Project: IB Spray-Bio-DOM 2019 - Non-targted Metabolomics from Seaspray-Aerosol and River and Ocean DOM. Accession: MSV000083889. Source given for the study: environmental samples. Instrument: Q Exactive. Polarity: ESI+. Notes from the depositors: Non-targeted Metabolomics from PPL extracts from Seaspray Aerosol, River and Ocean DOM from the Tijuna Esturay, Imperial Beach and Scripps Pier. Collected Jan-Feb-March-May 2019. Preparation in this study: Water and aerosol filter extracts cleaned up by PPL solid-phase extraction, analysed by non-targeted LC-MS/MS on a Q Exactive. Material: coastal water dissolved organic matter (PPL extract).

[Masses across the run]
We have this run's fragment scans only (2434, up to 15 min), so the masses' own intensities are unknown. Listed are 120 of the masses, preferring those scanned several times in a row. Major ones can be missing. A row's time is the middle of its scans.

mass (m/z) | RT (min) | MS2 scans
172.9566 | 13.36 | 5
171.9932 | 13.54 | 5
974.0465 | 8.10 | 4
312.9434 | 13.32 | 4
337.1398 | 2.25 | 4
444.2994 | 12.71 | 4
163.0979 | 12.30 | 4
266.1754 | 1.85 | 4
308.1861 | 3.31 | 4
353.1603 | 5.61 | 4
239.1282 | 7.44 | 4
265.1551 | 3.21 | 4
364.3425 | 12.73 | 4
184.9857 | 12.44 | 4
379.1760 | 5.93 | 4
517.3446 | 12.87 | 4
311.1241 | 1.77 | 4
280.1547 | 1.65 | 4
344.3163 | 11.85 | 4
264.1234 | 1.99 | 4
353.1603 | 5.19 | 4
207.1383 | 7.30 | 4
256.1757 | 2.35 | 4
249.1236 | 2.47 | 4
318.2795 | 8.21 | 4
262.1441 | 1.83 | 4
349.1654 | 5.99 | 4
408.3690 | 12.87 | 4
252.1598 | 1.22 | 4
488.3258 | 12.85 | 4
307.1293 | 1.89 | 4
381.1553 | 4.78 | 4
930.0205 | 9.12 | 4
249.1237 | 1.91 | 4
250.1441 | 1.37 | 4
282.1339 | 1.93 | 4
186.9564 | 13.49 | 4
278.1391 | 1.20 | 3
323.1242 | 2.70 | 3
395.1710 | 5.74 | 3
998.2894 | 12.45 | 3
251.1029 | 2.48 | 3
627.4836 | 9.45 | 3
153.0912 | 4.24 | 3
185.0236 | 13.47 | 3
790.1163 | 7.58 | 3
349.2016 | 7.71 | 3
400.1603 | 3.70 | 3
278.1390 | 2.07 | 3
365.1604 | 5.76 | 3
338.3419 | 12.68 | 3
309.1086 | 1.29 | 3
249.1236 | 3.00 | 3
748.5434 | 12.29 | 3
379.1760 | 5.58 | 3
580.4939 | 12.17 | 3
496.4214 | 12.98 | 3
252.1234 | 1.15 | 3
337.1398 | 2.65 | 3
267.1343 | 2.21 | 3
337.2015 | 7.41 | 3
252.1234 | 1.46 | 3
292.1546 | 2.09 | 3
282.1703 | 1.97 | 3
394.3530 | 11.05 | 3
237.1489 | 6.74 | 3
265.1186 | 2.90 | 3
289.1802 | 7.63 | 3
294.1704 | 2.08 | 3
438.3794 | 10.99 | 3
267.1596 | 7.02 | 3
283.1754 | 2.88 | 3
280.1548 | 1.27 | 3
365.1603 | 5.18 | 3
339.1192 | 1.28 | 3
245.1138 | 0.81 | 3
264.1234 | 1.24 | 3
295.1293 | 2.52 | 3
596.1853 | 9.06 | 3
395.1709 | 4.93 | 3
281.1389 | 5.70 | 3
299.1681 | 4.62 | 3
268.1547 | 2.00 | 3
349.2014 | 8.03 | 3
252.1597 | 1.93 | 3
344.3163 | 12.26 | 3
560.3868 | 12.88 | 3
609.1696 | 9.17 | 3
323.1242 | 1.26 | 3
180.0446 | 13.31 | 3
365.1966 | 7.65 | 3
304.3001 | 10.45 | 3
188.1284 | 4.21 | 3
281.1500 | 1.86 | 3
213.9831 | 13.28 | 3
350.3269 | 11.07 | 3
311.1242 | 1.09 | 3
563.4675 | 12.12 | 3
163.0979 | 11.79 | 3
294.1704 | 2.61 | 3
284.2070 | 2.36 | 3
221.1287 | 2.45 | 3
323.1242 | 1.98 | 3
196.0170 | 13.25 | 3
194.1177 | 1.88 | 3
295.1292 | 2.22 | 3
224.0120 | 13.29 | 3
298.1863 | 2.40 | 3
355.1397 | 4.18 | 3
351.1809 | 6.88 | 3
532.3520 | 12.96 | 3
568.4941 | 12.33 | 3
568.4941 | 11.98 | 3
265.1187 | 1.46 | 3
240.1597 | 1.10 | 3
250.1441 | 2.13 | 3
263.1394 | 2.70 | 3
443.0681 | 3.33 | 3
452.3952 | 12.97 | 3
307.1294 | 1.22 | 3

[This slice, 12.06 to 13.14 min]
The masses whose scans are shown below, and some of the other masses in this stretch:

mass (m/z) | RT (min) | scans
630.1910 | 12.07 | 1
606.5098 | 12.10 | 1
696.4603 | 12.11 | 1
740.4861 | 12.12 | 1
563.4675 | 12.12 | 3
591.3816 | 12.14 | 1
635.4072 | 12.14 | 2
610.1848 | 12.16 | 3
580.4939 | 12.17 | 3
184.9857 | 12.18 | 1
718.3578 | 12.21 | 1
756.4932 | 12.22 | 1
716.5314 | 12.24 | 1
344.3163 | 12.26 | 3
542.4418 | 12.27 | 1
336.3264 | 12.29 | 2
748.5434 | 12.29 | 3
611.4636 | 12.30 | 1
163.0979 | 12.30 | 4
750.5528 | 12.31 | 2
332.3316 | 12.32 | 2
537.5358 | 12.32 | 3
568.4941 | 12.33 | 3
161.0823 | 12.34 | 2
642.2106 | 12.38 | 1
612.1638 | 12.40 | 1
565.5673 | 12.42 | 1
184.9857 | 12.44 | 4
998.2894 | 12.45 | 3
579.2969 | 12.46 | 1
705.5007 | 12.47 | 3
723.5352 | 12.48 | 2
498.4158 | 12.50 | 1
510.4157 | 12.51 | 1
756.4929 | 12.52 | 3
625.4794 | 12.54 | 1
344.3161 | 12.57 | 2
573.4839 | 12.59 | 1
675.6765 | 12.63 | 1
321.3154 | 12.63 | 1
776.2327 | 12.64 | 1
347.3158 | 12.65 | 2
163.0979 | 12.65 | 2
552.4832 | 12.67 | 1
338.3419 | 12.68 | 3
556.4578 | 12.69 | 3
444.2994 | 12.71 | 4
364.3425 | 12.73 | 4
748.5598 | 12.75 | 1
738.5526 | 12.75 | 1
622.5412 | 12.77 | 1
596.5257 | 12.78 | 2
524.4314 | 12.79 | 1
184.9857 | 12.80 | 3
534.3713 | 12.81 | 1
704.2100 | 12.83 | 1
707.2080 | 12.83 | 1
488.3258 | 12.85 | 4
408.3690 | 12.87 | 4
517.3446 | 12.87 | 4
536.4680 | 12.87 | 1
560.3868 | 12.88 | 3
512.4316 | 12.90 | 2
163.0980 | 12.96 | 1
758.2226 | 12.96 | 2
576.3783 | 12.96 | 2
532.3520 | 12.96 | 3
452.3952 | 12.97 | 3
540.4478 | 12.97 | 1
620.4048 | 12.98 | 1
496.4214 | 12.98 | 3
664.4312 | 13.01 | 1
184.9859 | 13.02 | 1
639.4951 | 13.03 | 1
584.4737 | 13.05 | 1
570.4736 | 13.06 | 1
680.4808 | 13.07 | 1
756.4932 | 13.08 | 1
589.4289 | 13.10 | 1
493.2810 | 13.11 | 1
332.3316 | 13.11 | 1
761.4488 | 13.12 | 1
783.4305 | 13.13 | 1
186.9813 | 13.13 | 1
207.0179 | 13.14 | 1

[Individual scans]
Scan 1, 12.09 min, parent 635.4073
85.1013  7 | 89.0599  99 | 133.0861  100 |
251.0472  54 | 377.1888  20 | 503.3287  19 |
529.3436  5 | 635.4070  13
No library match. No confident formula. Low-mass fragments fit 133.0861 C6H13O3+, 89.0599 C4H9O2+, 85.1013 C6H13+. Possible markers: 133.0861 (polyethylene glycol unit), 89.0599 (polyethylene glycol unit).

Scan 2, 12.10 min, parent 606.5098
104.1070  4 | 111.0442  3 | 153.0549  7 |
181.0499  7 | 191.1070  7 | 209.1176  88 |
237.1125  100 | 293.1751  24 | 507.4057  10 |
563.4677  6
Ion formula probably C37H68NO5+.
Assigned peaks:
- 563.4677: C35H63O5+ loss of C2H5N
- 507.4057: C31H55O5+ loss of C6H13N
- 293.1751: C17H25O4+
- 237.1125: C13H17O4+
- 209.1176: C12H17O3+
- 191.1070: C12H15O2+
- 181.0499: C9H9O4+
- 153.0549: C8H9O3+

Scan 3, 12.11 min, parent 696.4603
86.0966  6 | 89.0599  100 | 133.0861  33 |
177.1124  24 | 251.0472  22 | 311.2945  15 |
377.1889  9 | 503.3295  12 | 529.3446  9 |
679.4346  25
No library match. No confident formula. Neutral losses: NH3 to 679.4346. Low-mass fragments fit 133.0861 C6H13O3+, 89.0599 C4H9O2+, 86.0966 C5H12N+. Possible markers: 133.0861 (polyethylene glycol unit), 89.0599 (polyethylene glycol unit).

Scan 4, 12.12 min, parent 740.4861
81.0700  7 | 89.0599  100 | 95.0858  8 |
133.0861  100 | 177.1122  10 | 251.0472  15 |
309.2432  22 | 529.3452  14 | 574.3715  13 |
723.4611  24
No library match. No confident formula. Neutral losses: NH3 to 723.4611. Low-mass fragments fit 133.0861 C6H13O3+, 95.0858 C7H11+, 89.0599 C4H9O2+, 81.0700 C6H9+. Possible markers: 133.0861 (polyethylene glycol unit), 89.0599 (polyethylene glycol unit).

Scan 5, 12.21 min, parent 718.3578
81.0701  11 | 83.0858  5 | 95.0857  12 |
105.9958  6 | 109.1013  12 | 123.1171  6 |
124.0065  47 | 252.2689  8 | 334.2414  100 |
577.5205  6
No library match. No confident formula. Low-mass fragments fit 123.1171 C9H15+, 109.1013 C8H13+, 95.0857 C7H11+, 83.0858 C6H11+, 81.0701 C6H9+.

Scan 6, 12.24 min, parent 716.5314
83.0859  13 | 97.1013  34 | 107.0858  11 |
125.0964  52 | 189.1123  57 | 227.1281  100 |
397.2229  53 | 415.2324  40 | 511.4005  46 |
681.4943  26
Ion formula probably C39H74NO10+.
Assigned peaks:
- 681.4943: C39H69O9+ loss of H2O + NH3
- 511.4005: C30H55O6+
- 415.2324: C21H35O8+
- 227.1281: C12H19O4+
- 189.1123: C9H17O4+
- 125.0964: C8H13O+
- 107.0858: C8H11+
- 97.1013: C7H13+
- 83.0859: C6H11+

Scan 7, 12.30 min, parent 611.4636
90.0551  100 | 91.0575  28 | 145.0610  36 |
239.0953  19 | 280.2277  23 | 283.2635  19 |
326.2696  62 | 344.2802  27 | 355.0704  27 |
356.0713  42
Tentatively CCCCC=CCCCCCCCC(=O)OC(CCCCCCC)CCCCCCC(=O)NCC(=O)NC(CO)C(=O)O or a related isomer (C34H62N2O7, [M+H]+). Likely class: Carboxylic acids and derivatives.
Assigned peaks:
- 344.2802: C19H38NO4+
- 326.2696: C19H36NO3+
- 283.2635: C18H35O2+
- 280.2277: C17H30NO2+
- 239.0953: C15H13NO2+•
- 145.0610: C5H9N2O3+
- 90.0551: C3H8NO2+

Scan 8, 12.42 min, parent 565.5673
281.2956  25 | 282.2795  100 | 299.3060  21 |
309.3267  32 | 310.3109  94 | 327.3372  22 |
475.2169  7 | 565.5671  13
Likely N-[2-(hexadecanoylamino)ethyl]octadecanamide, CCCCCCCCCCCCCCCCCC(=O)NCCNC(=O)CCCCCCCCCCCCCCC or a close isomer (C36H72N2O2, [M+H]+). Likely class: Fatty Acyls.
Assigned peaks:
- 565.5671: C36H73N2O2+ precursor
- 327.3372: C20H43N2O+
- 310.3109: C20H40NO+
- 309.3267: C20H41N2+
- 299.3060: C18H39N2O+
- 282.2795: C18H36NO+
- 281.2956: C18H37N2+

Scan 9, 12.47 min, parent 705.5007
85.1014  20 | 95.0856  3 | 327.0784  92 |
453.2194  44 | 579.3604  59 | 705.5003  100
Ion formula probably C45H70O4P+.
Ranked candidates for C45H69O4P [M+H]+:
- tris(2-nonylphenyl) phosphate, CCCCCCCCCc1ccccc1OP(=O)(Oc1ccccc1CCCCCCCCC)Oc1ccccc1CCCCCCCCC: 0.09
- tris[2-(7-methyloctyl)phenyl] phosphate, CC(C)CCCCCCc1ccccc1OP(=O)(Oc1ccccc1CCCCCCC(C)C)Oc1ccccc1CCCCCCC(C)C: 0.07
- tris(4-nonylphenyl) phosphate, CCCCCCCCCc1ccc(OP(=O)(Oc2ccc(CCCCCCCCC)cc2)Oc2ccc(CCCCCCCCC)cc2)cc1: 0.07
- CCCCCCC(C)(C)c1ccc(OP(=O)(Oc2ccc(C(C)(C)CCCCCC)cc2)Oc2ccc(C(C)(C)CCCCCC)cc2)cc1 (in silico): 0.04
- other: 0.73
Assigned peaks:
- 705.5003: C45H70O4P+ precursor
- 579.3604: C36H52O4P+
- 453.2194: C27H34O4P+
- 327.0784: C18H16O4P+
- 85.1014: C6H13+

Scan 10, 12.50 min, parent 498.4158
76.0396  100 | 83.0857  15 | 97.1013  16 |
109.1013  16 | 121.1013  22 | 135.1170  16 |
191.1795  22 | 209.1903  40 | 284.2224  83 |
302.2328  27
The ion is C29H56NO5+. Likely class: Carboxylic acids and derivatives.
Assigned peaks:
- 302.2328: C16H32NO4+
- 284.2224: C16H30NO3+
- 209.1903: C14H25O+
- 191.1795: C14H23+
- 135.1170: C10H15+
- 121.1013: C9H13+
- 109.1013: C8H13+
- 97.1013: C7H13+
- 83.0857: C6H11+
- 76.0396: C2H6NO2+

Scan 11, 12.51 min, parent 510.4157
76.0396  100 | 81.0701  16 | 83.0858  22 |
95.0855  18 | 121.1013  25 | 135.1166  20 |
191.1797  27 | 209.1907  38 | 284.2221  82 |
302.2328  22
The ion is C30H56NO5+. Likely class: Carboxylic acids and derivatives.
Assigned peaks:
- 302.2328: C16H32NO4+
- 284.2221: C16H30NO3+
- 209.1907: C14H25O+
- 191.1797: C14H23+
- 135.1166: C10H15+
- 121.1013: C9H13+
- 95.0855: C7H11+
- 83.0858: C6H11+
- 81.0701: C6H9+
- 76.0396: C2H6NO2+

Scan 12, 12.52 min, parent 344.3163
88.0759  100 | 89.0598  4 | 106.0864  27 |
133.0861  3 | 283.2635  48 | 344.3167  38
Ion C20H42NO3+, likely [M+H]+ of C20H41NO3; structure open. Likely class: Fatty Acyls.
Ranked candidates for C20H41NO3 [M+H]+:
- N,N-bis(2-hydroxyethyl)hexadecanamide, CCCCCCCCCCCCCCCC(=O)N(CCO)CCO: 0.22
- 2-(2-hydroxyethylamino)ethyl hexadecanoate, CCCCCCCCCCCCCCCC(=O)OCCNCCO (in silico): 0.04
- other: 0.74
Assigned peaks:
- 344.3167: C20H42NO3+ precursor
- 283.2635: C18H35O2+ loss of C2H7NO
- 106.0864: C4H12NO2+
- 88.0759: C4H10NO+

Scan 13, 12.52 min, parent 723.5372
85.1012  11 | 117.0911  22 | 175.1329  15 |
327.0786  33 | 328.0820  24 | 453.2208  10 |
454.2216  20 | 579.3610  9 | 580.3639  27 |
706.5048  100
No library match. No confident formula. Low-mass fragments fit 117.0911 C6H13O2+, 85.1012 C6H13+.

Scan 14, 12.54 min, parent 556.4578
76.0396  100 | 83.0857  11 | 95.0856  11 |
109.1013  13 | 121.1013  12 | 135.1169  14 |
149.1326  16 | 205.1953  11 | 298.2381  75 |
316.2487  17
The ion is C32H62NO6+. Likely class: Carboxylic acids and derivatives.
Assigned peaks:
- 316.2487: C17H34NO4+
- 298.2381: C17H32NO3+
- 205.1953: C15H25+
- 149.1326: C11H17+
- 135.1169: C10H15+
- 121.1013: C9H13+
- 109.1013: C8H13+
- 95.0856: C7H11+
- 83.0857: C6H11+
- 76.0396: C2H6NO2+

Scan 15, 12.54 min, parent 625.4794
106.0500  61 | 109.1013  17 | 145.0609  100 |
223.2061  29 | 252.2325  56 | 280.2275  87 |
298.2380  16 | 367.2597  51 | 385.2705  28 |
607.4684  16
Ion C35H65N2O7+, likely [M+H]+ of C35H64N2O7; structure open. Likely class: Carboxylic acids and derivatives.
Ranked candidates for C35H64N2O7 [M+H]+:
- CC(C)CCCCCCCC=CCCC(=O)OC(CCCCCCCCCC(C)C)CC(=O)NCC(=O)NC(CO)C(=O)O (in silico): 0.06
- CCCCCC=CCCCCCCCC(=O)OC(CCCCCCC)CCCCCCC(=O)NCC(=O)NC(CO)C(=O)O: 0.05
- other: 0.89
Assigned peaks:
- 607.4684: C35H63N2O6+ loss of H2O
- 385.2705: C20H37N2O5+
- 367.2597: C20H35N2O4+
- 298.2380: C17H32NO3+
- 280.2275: C17H30NO2+
- 252.2325: C16H30NO+
- 223.2061: C15H27O+
- 145.0609: C5H9N2O3+
- 109.1013: C8H13+
- 106.0500: C3H8NO3+

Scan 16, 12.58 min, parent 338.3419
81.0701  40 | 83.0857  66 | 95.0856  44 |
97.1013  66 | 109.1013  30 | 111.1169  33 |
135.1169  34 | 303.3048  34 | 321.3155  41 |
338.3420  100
The ion is C22H44NO+. Likely class: Fatty Acyls. May be an in-source fragment.
Assigned peaks:
- 338.3420: C22H44NO+ precursor
- 321.3155: C22H41O+ loss of NH3
- 303.3048: C22H39+ loss of H2O + NH3
- 135.1169: C10H15+
- 111.1169: C8H15+
- 109.1013: C8H13+
- 97.1013: C7H13+
- 95.0856: C7H11+
- 83.0857: C6H11+
- 81.0701: C6H9+

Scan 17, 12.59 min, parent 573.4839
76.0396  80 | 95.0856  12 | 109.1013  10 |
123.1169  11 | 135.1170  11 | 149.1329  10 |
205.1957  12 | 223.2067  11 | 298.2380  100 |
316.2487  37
The ion is C32H65N2O6+. Likely class: Carboxylic acids and derivatives.
Assigned peaks:
- 316.2487: C17H34NO4+
- 298.2380: C17H32NO3+
- 223.2067: C15H27O+
- 205.1957: C15H25+
- 149.1329: C11H17+
- 135.1170: C10H15+
- 123.1169: C9H15+
- 109.1013: C8H13+
- 95.0856: C7H11+
- 76.0396: C2H6NO2+

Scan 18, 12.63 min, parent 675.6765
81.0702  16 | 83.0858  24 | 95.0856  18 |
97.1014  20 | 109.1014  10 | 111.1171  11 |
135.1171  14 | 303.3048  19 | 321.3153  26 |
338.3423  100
The ion is C44H87N2O2+. Likely class: Fatty Acyls.
Assigned peaks:
- 338.3423: C22H44NO+
- 321.3153: C22H41O+
- 303.3048: C22H39+
- 135.1171: C10H15+
- 111.1171: C8H15+
- 109.1014: C8H13+
- 97.1014: C7H13+
- 95.0856: C7H11+
- 83.0858: C6H11+
- 81.0702: C6H9+

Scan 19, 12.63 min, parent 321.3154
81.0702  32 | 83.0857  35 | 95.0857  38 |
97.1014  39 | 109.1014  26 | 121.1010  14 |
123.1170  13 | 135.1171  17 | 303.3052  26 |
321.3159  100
The ion is C22H41O+. Likely class: Fatty Acyls. May be an in-source fragment.
Assigned peaks:
- 321.3159: C22H41O+ precursor
- 303.3052: C22H39+ loss of H2O
- 135.1171: C10H15+
- 123.1170: C9H15+
- 121.1010: C9H13+
- 109.1014: C8H13+
- 97.1014: C7H13+
- 95.0857: C7H11+
- 83.0857: C6H11+
- 81.0702: C6H9+

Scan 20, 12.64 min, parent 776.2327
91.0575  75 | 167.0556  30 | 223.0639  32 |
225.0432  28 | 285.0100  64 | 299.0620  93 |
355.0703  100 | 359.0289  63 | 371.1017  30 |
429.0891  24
Reads as siloxane background ion.

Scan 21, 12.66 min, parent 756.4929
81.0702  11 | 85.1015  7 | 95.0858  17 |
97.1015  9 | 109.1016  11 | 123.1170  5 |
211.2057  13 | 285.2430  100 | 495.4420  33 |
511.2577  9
SQDG 14:0_14:0, C37H70O12S, [M+NH4]+; sulfoquinovosyldiacylglycerol by its class-specific fragments.
Assigned peaks:
- 511.2577: C23H43O10S+
- 495.4420: C31H59O4+
- 285.2430: C17H33O3+
- 211.2057: C14H27O+
- 123.1170: C9H15+
- 109.1016: C8H13+
- 97.1015: C7H13+
- 95.0858: C7H11+
- 85.1015: C6H13+
- 81.0702: C6H9+

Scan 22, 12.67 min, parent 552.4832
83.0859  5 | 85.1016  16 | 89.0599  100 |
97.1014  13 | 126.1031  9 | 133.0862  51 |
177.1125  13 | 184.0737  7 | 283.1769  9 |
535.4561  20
Tentatively CCCCCCCCCCCCCCCCCCOCCOCCOCCOCCOCCOCCO or a related isomer (C30H62O7, [M+NH4]+). Likely class: Organooxygen compounds.
Assigned peaks:
- 535.4561: C30H63O7+ loss of NH3
- 97.1014: C7H13+
- 85.1016: C6H13+
- 83.0859: C6H11+

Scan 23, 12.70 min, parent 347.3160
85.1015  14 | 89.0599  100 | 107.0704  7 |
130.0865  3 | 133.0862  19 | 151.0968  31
The ion is C20H43O4+. Likely class: Organooxygen compounds.
Assigned peaks:
- 151.0968: C6H15O4+
- 107.0704: C4H11O3+
- 85.1015: C6H13+

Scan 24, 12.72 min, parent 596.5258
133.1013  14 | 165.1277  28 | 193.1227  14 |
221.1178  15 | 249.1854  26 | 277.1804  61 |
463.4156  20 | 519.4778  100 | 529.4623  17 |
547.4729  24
Ion C36H70NO5+, likely [M+NH4]+ of C36H66O5; structure open.
Assigned peaks:
- 547.4729: C35H63O4+
- 529.4623: C35H61O3+
- 519.4778: C34H63O3+ loss of C2H7NO2
- 463.4156: C30H55O3+
- 277.1804: C17H25O3+
- 249.1854: C16H25O2+
- 221.1178: C13H17O3+
- 193.1227: C12H17O2+
- 165.1277: C11H17O+
- 133.1013: C10H13+

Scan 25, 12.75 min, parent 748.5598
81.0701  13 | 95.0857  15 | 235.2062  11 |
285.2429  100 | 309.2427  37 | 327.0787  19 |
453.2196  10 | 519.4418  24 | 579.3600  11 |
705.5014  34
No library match. No confident formula. Low-mass fragments fit 95.0857 C7H11+, 81.0701 C6H9+.

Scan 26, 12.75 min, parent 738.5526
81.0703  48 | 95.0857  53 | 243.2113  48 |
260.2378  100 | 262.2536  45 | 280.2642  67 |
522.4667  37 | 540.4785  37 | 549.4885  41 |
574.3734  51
A weak lead: HexCer 36:4;O3, C42H75NO9, [M+H]+.
Assigned peaks:
- 549.4885: C35H65O4+
- 540.4785: C36H62NO2+
- 280.2642: C18H34NO+
- 262.2536: C18H32N+
- 260.2378: C18H30N+
- 243.2113: C18H27+
- 95.0857: C7H11+
- 81.0703: C6H9+

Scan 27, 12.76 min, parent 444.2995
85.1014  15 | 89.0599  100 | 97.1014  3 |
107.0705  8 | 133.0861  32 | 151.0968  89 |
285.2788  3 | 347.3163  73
Likely 2-[2-(2-tetradecoxyethoxy)ethoxy]ethyl hydrogen sulfate, CCCCCCCCCCCCCCOCCOCCOCCOS(=O)(=O)O or a close isomer (C20H42O7S, [M+NH4]+). Likely class: Organic sulfuric acids and derivatives.
Assigned peaks:
- 347.3163: C20H43O4+ loss of H3NO3S
- 151.0968: C6H15O4+
- 133.0861: C6H13O3+
- 107.0705: C4H11O3+
- 89.0599: C4H9O2+
- 85.1014: C6H13+

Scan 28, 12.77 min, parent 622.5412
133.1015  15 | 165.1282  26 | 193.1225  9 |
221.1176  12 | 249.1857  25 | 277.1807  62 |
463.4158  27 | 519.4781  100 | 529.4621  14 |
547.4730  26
Ion formula probably C38H72NO5+.
Assigned peaks:
- 547.4730: C35H63O4+ loss of C3H9NO
- 529.4621: C35H61O3+
- 519.4781: C34H63O3+
- 463.4158: C30H55O3+
- 277.1807: C17H25O3+
- 249.1857: C16H25O2+
- 221.1176: C13H17O3+
- 193.1225: C12H17O2+
- 165.1282: C11H17O+
- 133.1015: C10H13+

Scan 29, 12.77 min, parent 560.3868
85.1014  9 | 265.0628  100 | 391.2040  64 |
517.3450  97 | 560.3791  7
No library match. Ranked ion formulas (unconfirmed): C33H55NO4P+ 0.35. Low-mass fragments fit 85.1014 C6H13+.

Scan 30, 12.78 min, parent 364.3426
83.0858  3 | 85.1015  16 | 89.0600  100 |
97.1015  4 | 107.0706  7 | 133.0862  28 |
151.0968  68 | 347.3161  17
Tentatively 2-[2-(2-tetradecoxyethoxy)ethoxy]ethanol, CCCCCCCCCCCCCCOCCOCCOCCO or a related isomer (C20H42O4, [M+NH4]+). Likely class: Organooxygen compounds.
Ranked candidates for C20H42O4 [M+NH4]+:
- 2-[2-(2-tetradecoxyethoxy)ethoxy]ethanol, CCCCCCCCCCCCCCOCCOCCOCCO: 0.36
- other: 0.64
Assigned peaks:
- 347.3161: C20H43O4+ loss of NH3
- 151.0968: C6H15O4+
- 107.0706: C4H11O3+
- 85.1015: C6H13+

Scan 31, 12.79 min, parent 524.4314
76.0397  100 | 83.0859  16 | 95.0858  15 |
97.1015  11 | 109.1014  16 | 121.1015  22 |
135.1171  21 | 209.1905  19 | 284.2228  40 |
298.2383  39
The ion is C31H58NO5+. Likely class: Carboxylic acids and derivatives.
Assigned peaks:
- 298.2383: C17H32NO3+
- 284.2228: C16H30NO3+
- 209.1905: C14H25O+
- 135.1171: C10H15+
- 121.1015: C9H13+
- 109.1014: C8H13+
- 97.1015: C7H13+
- 95.0858: C7H11+
- 83.0859: C6H11+
- 76.0397: C2H6NO2+

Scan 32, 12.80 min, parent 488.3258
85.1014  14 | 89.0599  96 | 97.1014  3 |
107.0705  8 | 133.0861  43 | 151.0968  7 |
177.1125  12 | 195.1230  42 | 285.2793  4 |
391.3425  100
Likely CCCCCCCCCCCCCCOCCOCCOCCOCCOS(=O)(=O)O or a close isomer (C22H46O8S, [M+NH4]+). Likely class: Organic sulfuric acids and derivatives.
Assigned peaks:
- 391.3425: C22H47O5+ loss of H3NO3S
- 285.2793: C18H37O2+
- 195.1230: C8H19O5+
- 177.1125: C8H17O4+
- 151.0968: C6H15O4+
- 133.0861: C6H13O3+
- 107.0705: C4H11O3+
- 89.0599: C4H9O2+
- 85.1014: C6H13+

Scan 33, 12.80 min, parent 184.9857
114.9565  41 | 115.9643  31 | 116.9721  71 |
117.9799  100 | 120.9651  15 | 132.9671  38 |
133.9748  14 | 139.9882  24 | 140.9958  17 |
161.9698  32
Reads as inorganic or metal-containing ion.

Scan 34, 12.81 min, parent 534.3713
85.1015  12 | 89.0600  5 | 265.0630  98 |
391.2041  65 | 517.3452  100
Ion formula probably C31H53NO4P+. Likely class: Organic phosphoric acids and derivatives.
Assigned peaks:
- 517.3452: C31H50O4P+ loss of NH3
- 391.2041: C22H32O4P+
- 265.0630: C13H14O4P+
- 85.1015: C6H13+

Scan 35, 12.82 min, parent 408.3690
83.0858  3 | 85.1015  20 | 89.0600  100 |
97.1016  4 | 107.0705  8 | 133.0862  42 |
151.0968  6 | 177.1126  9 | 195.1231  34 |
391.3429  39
Tentatively 2-[2-[2-(2-tetradecoxyethoxy)ethoxy]ethoxy]ethanol, CCCCCCCCCCCCCCOCCOCCOCCOCCO or a related isomer (C22H46O5, [M+NH4]+). Likely class: Organooxygen compounds.
Ranked candidates for C22H46O5 [M+NH4]+:
- 2-[2-[2-(2-tetradecoxyethoxy)ethoxy]ethoxy]ethanol, CCCCCCCCCCCCCCOCCOCCOCCOCCO: 0.40
- other: 0.60
Assigned peaks:
- 391.3429: C22H47O5+ loss of NH3
- 195.1231: C8H19O5+
- 151.0968: C6H15O4+
- 107.0705: C4H11O3+
- 85.1015: C6H13+

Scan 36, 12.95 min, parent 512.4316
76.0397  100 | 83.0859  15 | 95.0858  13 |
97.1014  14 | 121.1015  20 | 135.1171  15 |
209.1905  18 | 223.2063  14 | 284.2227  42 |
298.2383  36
The ion is C30H58NO5+. Likely class: Carboxylic acids and derivatives.
Assigned peaks:
- 298.2383: C17H32NO3+
- 284.2227: C16H30NO3+
- 223.2063: C15H27O+
- 209.1905: C14H25O+
- 135.1171: C10H15+
- 121.1015: C9H13+
- 97.1014: C7H13+
- 95.0858: C7H11+
- 83.0859: C6H11+
- 76.0397: C2H6NO2+

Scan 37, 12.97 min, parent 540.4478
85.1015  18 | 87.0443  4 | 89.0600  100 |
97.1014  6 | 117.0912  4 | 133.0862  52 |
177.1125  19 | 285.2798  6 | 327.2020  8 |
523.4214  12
Tentatively CCCCCCCCCCCCCCOCCOCCOCCOCCOCCOCCOCCO or a related isomer (C28H58O8, [M+NH4]+). Likely class: Organooxygen compounds.
Ranked candidates for C28H58O8 [M+NH4]+:
- CCCCCCCCCCCCCCOCCOCCOCCOCCOCCOCCOCCO: 0.32
- other: 0.68
Assigned peaks:
- 523.4214: C28H59O8+ loss of NH3
- 327.2020: C14H31O8+
- 285.2798: C18H37O2+
- 117.0912: C6H13O2+
- 97.1014: C7H13+
- 87.0443: C4H7O2+
- 85.1015: C6H13+

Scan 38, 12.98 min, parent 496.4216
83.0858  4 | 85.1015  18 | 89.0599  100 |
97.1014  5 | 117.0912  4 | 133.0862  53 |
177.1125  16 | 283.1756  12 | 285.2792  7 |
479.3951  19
Tentatively 3,6,9,12,15,18-Hexaoxadotriacontan-1-ol, CCCCCCCCCCCCCCOCCOCCOCCOCCOCCOCCO or a related isomer (C26H54O7, [M+NH4]+). Likely class: Organooxygen compounds.
Ranked candidates for C26H54O7 [M+NH4]+:
- 3,6,9,12,15,18-Hexaoxadotriacontan-1-ol, CCCCCCCCCCCCCCOCCOCCOCCOCCOCCOCCO: 0.36
- other: 0.64
Assigned peaks:
- 479.3951: C26H55O7+ loss of NH3
- 283.1756: C12H27O7+
- 97.1014: C7H13+
- 85.1015: C6H13+

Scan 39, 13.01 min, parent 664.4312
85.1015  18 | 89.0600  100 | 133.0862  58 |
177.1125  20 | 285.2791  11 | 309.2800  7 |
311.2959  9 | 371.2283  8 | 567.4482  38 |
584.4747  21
Tentatively CCCCCCCCCCCCCCOCCOCCOCCOCCOCCOCCOCCOCCOS(=O)(=O)O or a related isomer (C30H62O12S, [M+NH4]+). Likely class: Organic sulfuric acids and derivatives.
Assigned peaks:
- 567.4482: C30H63O9+ loss of H3NO3S
- 371.2283: C16H35O9+
- 311.2959: C20H39O2+
- 309.2800: C20H37O2+
- 285.2791: C18H37O2+
- 177.1125: C8H17O4+
- 133.0862: C6H13O3+
- 89.0600: C4H9O2+
- 85.1015: C6H13+

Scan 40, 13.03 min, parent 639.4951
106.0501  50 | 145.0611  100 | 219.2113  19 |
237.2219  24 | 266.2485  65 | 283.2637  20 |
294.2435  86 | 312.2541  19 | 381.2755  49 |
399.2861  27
Ion C36H67N2O7+, likely [M+H]+ of C36H66N2O7; structure open. Likely class: Carboxylic acids and derivatives.
Assigned peaks:
- 399.2861: C21H39N2O5+
- 381.2755: C21H37N2O4+
- 312.2541: C18H34NO3+
- 294.2435: C18H32NO2+
- 283.2637: C18H35O2+
- 266.2485: C17H32NO+
- 237.2219: C16H29O+
- 219.2113: C16H27+
- 145.0611: C5H9N2O3+
- 106.0501: C3H8NO3+

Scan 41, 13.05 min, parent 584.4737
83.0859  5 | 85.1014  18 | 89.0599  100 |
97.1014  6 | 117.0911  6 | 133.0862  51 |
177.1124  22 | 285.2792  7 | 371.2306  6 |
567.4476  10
The ion is C30H66NO9+. Likely class: Organooxygen compounds.
Assigned peaks:
- 567.4476: C30H63O9+ loss of NH3
- 285.2792: C18H37O2+
- 177.1124: C8H17O4+
- 133.0862: C6H13O3+
- 117.0911: C6H13O2+
- 97.1014: C7H13+
- 89.0599: C4H9O2+
- 85.1014: C6H13+
- 83.0859: C6H11+

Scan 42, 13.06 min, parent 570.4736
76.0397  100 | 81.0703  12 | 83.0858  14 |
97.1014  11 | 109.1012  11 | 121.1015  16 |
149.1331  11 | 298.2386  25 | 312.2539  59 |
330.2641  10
Ion formula probably C33H64NO6+. Likely class: Carboxylic acids and derivatives.
Assigned peaks:
- 330.2641: C18H36NO4+
- 312.2539: C18H34NO3+
- 298.2386: C17H32NO3+
- 149.1331: C11H17+
- 121.1015: C9H13+
- 109.1012: C8H13+
- 97.1014: C7H13+
- 83.0858: C6H11+
- 81.0703: C6H9+
- 76.0397: C2H6NO2+

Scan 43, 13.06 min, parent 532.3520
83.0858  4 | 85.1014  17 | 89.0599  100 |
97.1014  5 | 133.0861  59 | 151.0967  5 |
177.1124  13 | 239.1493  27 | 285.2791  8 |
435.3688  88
Tentatively CCCCCCCCCCCCCCOCCOCCOCCOCCOCCOS(=O)(=O)O or a related isomer (C24H50O9S, [M+NH4]+). Likely class: Organic sulfuric acids and derivatives.
Assigned peaks:
- 435.3688: C24H51O6+ loss of H3NO3S
- 285.2791: C18H37O2+
- 239.1493: C10H23O6+
- 177.1124: C8H17O4+
- 151.0967: C6H15O4+
- 133.0861: C6H13O3+
- 97.1014: C7H13+
- 89.0599: C4H9O2+
- 85.1014: C6H13+

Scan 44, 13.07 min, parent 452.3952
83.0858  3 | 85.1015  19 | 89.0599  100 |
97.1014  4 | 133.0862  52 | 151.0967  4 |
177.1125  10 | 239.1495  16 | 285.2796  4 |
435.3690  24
Tentatively CCCCCCCCCCCCCCOCCOCCOCCOCCOCCO or a related isomer (C24H50O6, [M+NH4]+). Likely class: Organooxygen compounds.
Ranked candidates for C24H50O6 [M+NH4]+:
- CCCCCCCCCCCCCCOCCOCCOCCOCCOCCO: 0.33
- other: 0.67
Assigned peaks:
- 435.3690: C24H51O6+ loss of NH3
- 239.1495: C10H23O6+
- 97.1014: C7H13+
- 85.1015: C6H13+

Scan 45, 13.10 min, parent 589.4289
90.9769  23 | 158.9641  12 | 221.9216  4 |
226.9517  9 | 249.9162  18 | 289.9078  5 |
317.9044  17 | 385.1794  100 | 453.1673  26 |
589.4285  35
The ion is C30H62NaO9+. This ion alone may not settle the call. Some main peaks are unassigned, so the spectrum may be mixed.

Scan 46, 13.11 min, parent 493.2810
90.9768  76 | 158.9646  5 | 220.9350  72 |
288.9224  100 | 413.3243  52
Ion formula probably C22H46NaO8S+. This ion alone may not settle the call. Some main peaks are unassigned, so the spectrum may be mixed.

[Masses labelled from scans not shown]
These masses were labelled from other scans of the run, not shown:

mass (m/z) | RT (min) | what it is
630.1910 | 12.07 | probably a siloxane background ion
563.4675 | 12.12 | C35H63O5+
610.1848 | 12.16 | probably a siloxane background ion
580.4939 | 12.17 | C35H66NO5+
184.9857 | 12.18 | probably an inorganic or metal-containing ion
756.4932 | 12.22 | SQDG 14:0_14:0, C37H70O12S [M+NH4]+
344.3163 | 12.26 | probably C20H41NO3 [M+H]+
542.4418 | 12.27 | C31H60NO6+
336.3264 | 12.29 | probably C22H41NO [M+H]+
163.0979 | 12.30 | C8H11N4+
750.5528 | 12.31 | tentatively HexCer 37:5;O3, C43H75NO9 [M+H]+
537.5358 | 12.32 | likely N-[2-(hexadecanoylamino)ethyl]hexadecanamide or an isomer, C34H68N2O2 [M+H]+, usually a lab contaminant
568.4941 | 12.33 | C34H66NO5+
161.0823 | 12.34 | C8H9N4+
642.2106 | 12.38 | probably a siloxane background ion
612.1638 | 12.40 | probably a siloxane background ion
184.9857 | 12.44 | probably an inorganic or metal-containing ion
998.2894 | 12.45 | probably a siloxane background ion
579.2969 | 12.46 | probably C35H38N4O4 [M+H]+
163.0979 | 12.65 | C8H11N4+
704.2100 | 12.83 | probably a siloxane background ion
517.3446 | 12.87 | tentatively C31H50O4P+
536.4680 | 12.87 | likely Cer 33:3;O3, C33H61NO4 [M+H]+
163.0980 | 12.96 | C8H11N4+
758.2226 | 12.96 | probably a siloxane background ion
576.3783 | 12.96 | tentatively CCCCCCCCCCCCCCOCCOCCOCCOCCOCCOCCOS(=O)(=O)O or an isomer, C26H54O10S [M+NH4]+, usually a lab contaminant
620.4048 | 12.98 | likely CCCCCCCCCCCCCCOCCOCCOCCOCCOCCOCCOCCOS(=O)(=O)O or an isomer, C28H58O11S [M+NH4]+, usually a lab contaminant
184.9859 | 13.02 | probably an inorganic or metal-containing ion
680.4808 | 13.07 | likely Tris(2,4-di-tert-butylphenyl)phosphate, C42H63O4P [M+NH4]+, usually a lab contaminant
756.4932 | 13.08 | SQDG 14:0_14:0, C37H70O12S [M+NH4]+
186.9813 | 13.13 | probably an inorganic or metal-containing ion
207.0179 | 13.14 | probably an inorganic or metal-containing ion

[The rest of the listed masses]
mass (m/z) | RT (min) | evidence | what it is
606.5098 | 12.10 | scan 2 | tentatively C37H68NO5+
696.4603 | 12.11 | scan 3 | not assigned
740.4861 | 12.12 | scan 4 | not assigned
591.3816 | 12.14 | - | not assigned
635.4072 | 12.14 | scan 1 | not assigned
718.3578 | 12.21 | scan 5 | not assigned
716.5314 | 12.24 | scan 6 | tentatively C39H74NO10+
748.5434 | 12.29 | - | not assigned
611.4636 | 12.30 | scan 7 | tentatively CCCCC=CCCCCCCCC(=O)OC(CCCCCCC)CCCCCCC(=O)NCC(=O)NC(CO)C(=O)O or an isomer, C34H62N2O7 [M+H]+
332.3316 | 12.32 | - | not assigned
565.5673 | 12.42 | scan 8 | likely N-[2-(hexadecanoylamino)ethyl]octadecanamide or an isomer, C36H72N2O2 [M+H]+, usually a lab contaminant
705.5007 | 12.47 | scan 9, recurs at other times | tentatively C45H70O4P+ (perhaps background, or a peak's tail)
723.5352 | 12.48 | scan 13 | not assigned
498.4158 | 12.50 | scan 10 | C29H56NO5+
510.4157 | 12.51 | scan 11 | C30H56NO5+
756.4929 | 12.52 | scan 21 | SQDG 14:0_14:0, C37H70O12S [M+NH4]+
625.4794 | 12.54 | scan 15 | probably C35H64N2O7 [M+H]+
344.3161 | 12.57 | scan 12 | probably C20H41NO3 [M+H]+
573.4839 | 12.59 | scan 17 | C32H65N2O6+
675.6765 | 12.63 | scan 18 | C44H87N2O2+
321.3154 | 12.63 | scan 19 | C22H41O+
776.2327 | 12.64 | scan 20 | probably a siloxane background ion
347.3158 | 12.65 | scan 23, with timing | probably [M+H]+ of the molecule that gives 364.3425 (tentatively 2-[2-(2-tetradecoxyethoxy)ethoxy]ethanol or an isomer), usually a lab contaminant
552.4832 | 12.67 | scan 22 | tentatively CCCCCCCCCCCCCCCCCCOCCOCCOCCOCCOCCOCCO or an isomer, C30H62O7 [M+NH4]+, usually a lab contaminant
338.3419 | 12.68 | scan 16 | C22H44NO+
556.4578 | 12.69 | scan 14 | C32H62NO6+
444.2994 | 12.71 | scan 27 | likely 2-[2-(2-tetradecoxyethoxy)ethoxy]ethyl hydrogen sulfate or an isomer, C20H42O7S [M+NH4]+, usually a lab contaminant
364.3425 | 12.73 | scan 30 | tentatively 2-[2-(2-tetradecoxyethoxy)ethoxy]ethanol or an isomer, C20H42O4 [M+NH4]+, usually a lab contaminant
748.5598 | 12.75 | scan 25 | not assigned
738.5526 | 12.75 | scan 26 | tentatively HexCer 36:4;O3, C42H75NO9 [M+H]+
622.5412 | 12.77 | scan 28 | tentatively C38H72NO5+
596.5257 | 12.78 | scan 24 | probably C36H66O5 [M+NH4]+
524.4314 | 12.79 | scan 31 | C31H58NO5+
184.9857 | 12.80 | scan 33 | probably an inorganic or metal-containing ion
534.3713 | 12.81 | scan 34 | tentatively C31H53NO4P+
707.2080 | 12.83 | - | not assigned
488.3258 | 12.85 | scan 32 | likely CCCCCCCCCCCCCCOCCOCCOCCOCCOS(=O)(=O)O or an isomer, C22H46O8S [M+NH4]+, usually a lab contaminant
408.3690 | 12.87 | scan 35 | tentatively 2-[2-[2-(2-tetradecoxyethoxy)ethoxy]ethoxy]ethanol or an isomer, C22H46O5 [M+NH4]+, usually a lab contaminant
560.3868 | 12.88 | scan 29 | not assigned
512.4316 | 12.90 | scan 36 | C30H58NO5+
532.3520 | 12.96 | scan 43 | tentatively CCCCCCCCCCCCCCOCCOCCOCCOCCOCCOS(=O)(=O)O or an isomer, C24H50O9S [M+NH4]+, usually a lab contaminant
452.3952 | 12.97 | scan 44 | tentatively CCCCCCCCCCCCCCOCCOCCOCCOCCOCCO or an isomer, C24H50O6 [M+NH4]+, usually a lab contaminant
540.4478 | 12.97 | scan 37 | tentatively CCCCCCCCCCCCCCOCCOCCOCCOCCOCCOCCOCCO or an isomer, C28H58O8 [M+NH4]+, usually a lab contaminant
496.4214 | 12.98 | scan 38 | tentatively 3,6,9,12,15,18-Hexaoxadotriacontan-1-ol or an isomer, C26H54O7 [M+NH4]+, usually a lab contaminant
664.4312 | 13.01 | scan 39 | tentatively CCCCCCCCCCCCCCOCCOCCOCCOCCOCCOCCOCCOCCOS(=O)(=O)O or an isomer, C30H62O12S [M+NH4]+, usually a lab contaminant
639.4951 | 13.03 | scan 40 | probably C36H66N2O7 [M+H]+
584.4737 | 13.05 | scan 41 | C30H66NO9+, in a PEG-type series, so probably a contaminant
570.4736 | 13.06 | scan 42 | tentatively C33H64NO6+
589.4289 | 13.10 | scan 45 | probably C30H62NaO9+ (the spectrum may be mixed)
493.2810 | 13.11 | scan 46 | tentatively C22H46NaO8S+ (the spectrum may be mixed)
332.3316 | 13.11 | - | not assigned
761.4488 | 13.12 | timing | probably [M+Na]+ of the molecule that gives 756.4932 (SQDG 14:0_14:0)
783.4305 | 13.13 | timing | probably [M+2Na-H]+ of the molecule that gives 756.4932 (SQDG 14:0_14:0)

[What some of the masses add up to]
- At 12.73 min, 2 masses probably come from one molecule, tentatively 2-[2-(2-tetradecoxyethoxy)ethoxy]ethanol or an isomer (C20H42O4), usually a lab contaminant: 364.3425 [M+NH4]+ and 347.3158 [M+H]+.
- At 13.08 min, 3 masses probably come from one molecule, SQDG 14:0_14:0 (C37H70O12S): 756.4932 [M+NH4]+, 761.4488 [M+Na]+ and 783.4305 [M+2Na-H]+.